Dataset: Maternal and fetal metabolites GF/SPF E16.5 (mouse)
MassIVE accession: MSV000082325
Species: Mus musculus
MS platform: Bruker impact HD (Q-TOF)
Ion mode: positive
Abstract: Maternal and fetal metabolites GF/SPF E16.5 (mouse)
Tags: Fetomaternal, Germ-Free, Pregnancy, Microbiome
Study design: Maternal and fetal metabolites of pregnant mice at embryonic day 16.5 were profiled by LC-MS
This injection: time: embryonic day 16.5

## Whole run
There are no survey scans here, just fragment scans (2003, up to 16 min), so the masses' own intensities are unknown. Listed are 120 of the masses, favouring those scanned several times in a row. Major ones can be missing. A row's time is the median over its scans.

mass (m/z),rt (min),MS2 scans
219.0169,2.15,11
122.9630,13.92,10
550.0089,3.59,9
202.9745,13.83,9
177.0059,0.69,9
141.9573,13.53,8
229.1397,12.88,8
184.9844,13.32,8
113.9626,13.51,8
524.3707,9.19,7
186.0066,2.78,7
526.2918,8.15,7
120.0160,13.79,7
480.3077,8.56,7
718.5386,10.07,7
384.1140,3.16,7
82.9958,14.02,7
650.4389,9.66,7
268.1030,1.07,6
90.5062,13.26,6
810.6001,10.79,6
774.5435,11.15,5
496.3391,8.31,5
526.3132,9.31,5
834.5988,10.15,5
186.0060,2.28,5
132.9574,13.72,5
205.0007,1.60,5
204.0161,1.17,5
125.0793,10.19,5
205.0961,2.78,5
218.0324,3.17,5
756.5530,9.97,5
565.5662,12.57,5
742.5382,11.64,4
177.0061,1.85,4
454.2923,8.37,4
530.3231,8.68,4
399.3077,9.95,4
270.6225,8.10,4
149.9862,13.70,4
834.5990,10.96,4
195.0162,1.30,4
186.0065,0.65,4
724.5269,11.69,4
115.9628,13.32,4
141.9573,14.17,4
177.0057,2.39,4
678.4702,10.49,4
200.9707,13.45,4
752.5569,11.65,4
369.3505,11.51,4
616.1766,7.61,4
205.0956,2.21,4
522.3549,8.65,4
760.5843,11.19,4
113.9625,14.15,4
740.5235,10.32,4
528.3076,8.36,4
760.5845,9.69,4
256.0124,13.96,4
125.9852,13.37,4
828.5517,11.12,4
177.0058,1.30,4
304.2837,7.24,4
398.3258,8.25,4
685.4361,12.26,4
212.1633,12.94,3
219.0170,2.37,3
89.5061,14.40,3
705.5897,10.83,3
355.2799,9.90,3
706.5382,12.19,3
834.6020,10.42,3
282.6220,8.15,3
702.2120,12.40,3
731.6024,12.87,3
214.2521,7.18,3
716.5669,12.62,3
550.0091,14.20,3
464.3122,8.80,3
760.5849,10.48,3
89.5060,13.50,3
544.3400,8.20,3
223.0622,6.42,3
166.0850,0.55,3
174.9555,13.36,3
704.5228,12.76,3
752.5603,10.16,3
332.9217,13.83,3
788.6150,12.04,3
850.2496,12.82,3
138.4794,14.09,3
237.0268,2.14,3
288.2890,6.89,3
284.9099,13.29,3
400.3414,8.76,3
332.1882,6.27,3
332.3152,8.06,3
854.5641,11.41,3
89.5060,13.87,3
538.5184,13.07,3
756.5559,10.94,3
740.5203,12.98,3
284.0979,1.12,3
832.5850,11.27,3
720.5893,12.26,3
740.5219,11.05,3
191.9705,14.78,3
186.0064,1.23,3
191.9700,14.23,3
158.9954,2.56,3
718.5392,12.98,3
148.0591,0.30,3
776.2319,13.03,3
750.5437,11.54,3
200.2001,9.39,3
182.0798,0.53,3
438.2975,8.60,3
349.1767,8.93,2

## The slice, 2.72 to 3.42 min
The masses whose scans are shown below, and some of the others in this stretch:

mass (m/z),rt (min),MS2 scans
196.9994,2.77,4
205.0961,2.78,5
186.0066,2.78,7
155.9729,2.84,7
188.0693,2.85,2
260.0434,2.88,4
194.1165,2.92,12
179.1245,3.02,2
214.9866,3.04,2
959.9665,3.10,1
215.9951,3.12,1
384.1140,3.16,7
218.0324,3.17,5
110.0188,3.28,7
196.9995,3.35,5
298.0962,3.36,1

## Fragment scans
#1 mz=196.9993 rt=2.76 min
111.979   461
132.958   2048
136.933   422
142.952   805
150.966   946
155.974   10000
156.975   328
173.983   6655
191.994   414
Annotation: Reads as inorganic or metal-containing ion. Confidence 0.80.

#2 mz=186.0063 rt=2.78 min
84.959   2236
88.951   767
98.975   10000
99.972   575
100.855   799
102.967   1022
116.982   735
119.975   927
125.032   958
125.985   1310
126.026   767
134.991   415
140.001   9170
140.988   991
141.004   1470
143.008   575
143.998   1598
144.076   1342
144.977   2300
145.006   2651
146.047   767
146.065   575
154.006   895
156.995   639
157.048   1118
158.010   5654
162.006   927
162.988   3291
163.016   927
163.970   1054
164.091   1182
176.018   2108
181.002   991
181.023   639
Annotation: Reads as calcium adduct ion (CaC6H7N2ONa+). Confidence 0.91.

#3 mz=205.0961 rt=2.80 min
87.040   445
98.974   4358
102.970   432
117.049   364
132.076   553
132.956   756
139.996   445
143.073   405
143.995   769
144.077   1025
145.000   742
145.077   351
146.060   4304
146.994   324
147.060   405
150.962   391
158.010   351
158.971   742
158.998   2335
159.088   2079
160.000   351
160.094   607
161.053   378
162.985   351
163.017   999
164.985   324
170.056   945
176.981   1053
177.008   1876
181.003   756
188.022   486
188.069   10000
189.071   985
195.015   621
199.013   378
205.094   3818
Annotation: Tentatively 2-(1H-indol-3-ylmethylamino)acetic acid, O=C(O)CNCc1c[nH]c2ccccc12 (C11H12N2O2, [M+H]+). Confidence 0.60.
Chance of each structure for C11H12N2O2 [M+H]+: 2-(1H-indol-3-ylmethylamino)acetic acid, O=C(O)CNCc1c[nH]c2ccccc12 60%; Tryptophan, NC(Cc1c[nH]c2ccccc12)C(=O)O 13%; other 27%
Assigned peaks: 146.060: C9H8NO+; 188.069: C11H10NO2+

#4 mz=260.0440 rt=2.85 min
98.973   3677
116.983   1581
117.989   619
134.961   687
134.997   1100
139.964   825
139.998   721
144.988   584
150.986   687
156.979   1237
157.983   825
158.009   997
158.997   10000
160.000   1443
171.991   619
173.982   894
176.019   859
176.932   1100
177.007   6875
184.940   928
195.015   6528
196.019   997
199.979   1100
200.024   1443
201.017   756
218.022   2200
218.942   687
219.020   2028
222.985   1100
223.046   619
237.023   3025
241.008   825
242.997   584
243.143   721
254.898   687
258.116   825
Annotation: Reads as calcium adduct ion (CaC8H14NO6+). This scan alone may not settle the call. Confidence 0.81.

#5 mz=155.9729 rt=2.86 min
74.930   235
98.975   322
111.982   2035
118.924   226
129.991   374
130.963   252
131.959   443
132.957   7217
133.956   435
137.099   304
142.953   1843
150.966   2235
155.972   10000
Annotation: Reads as inorganic or metal-containing ion. Confidence 0.80.

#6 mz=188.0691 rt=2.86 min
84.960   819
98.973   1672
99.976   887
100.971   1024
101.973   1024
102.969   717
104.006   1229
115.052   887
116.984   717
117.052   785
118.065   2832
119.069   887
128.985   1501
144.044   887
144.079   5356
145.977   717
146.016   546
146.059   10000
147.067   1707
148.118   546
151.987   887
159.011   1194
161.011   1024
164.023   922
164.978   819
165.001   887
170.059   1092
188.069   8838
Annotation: Appears at about the same time as scan 3, and the two masses fit one molecule, C11H12N2O2, as [M+H]+ there and [M+H-NH3]+ here. The ion is then C11H10NO2+.
Assigned peaks: 118.065: C8H8N+; 144.044: C9H6NO+; 146.059: C9H8NO+; 147.067: C9H9NO+•; 170.059: C11H8NO+; 188.069: C11H10NO2+ precursor

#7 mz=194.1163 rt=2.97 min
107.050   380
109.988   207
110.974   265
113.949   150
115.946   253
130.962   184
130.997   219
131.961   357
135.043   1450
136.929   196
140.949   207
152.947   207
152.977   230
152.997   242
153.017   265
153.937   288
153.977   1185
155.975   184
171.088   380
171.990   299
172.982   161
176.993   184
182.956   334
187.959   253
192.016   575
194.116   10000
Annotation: Tentative composition C11H16NO2+. This scan alone may not settle the call.

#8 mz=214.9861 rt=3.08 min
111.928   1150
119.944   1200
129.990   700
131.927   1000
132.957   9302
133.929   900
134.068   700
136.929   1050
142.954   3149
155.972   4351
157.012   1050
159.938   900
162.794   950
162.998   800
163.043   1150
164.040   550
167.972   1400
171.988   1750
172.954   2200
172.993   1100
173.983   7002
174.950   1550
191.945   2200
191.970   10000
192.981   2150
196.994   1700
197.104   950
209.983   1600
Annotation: Reads as inorganic or metal-containing ion. This scan alone may not settle the call. Confidence 0.74.

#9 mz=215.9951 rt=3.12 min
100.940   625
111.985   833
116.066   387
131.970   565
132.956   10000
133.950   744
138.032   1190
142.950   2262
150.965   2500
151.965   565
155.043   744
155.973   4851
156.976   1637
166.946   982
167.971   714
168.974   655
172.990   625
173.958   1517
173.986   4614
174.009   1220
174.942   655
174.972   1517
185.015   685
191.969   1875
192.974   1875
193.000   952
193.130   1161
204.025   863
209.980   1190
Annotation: Reads as inorganic or metal-containing ion. This scan alone may not settle the call. Confidence 0.78.

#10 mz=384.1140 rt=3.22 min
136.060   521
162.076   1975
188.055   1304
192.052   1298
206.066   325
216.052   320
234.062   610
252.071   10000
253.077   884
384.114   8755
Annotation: Level 2: S-N6-succinyladenosine | C14H17N5O8 | [M+H]+ | O=C(O)C(CC(=O)O)Nc1ncnc2c1ncn2C1OC(CO)C(O)C1O.
Assigned peaks: 192.052: C7H6N5O2+; 384.114: C14H18N5O8+ precursor

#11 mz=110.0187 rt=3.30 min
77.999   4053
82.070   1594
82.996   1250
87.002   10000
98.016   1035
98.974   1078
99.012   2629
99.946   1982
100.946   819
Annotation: Reads as inorganic or metal-containing ion. This scan alone may not settle the call. Confidence 0.80.

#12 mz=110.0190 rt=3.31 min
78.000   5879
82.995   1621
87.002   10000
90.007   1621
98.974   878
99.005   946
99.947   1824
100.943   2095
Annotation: Reads as inorganic or metal-containing ion. This scan alone may not settle the call. Confidence 0.80.

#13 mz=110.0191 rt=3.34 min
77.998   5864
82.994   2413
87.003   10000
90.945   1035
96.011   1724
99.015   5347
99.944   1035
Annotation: Reads as inorganic or metal-containing ion. Confidence 0.81.

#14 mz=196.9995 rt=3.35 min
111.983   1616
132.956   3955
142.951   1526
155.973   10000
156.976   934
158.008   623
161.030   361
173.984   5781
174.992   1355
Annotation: Reads as inorganic or metal-containing ion. Confidence 0.80.

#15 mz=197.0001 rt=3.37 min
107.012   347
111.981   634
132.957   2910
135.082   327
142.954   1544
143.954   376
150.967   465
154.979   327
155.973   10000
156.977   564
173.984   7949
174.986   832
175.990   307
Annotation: Reads as inorganic or metal-containing ion. Confidence 0.80.

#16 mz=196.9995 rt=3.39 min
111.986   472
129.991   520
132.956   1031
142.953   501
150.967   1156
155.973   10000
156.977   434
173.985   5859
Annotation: Reads as inorganic or metal-containing ion. Confidence 0.80.

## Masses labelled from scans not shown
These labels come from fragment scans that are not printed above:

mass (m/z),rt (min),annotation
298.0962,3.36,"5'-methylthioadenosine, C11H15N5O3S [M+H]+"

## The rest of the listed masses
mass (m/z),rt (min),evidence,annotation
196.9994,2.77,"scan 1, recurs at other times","probably an inorganic or metal-containing ion (perhaps background, or a peak's tail)"
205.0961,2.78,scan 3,"tentatively 2-(1H-indol-3-ylmethylamino)acetic acid, C11H12N2O2 [M+H]+"
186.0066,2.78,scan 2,probably a calcium adduct ion
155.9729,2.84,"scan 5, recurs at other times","probably an inorganic or metal-containing ion (perhaps background, or a peak's tail)"
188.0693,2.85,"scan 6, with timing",probably [M+H-NH3]+ of the molecule that gives 205.0961 (tentatively 2-(1H-indol-3-ylmethylamino)acetic acid)
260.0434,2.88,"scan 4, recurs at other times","probably a calcium adduct ion (perhaps background, or a peak's tail)"
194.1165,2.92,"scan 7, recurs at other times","tentatively C11H16NO2+ (perhaps background, or a peak's tail)"
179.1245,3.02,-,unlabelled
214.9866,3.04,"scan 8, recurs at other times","probably an inorganic or metal-containing ion (perhaps background, or a peak's tail)"
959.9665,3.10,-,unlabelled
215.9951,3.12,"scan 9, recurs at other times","probably an inorganic or metal-containing ion (perhaps background, or a peak's tail)"
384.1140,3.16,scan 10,"putatively S-N6-succinyladenosine, C14H17N5O8 [M+H]+"
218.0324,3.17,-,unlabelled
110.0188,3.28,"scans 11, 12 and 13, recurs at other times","probably an inorganic or metal-containing ion (perhaps background, or a peak's tail)"
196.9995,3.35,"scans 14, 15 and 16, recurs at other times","probably an inorganic or metal-containing ion (perhaps background, or a peak's tail)"

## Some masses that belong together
- At 2.78 min, 2 masses probably come from one molecule, tentatively 2-(1H-indol-3-ylmethylamino)acetic acid (C11H12N2O2): 205.0961 [M+H]+ and 188.0693 [M+H-NH3]+.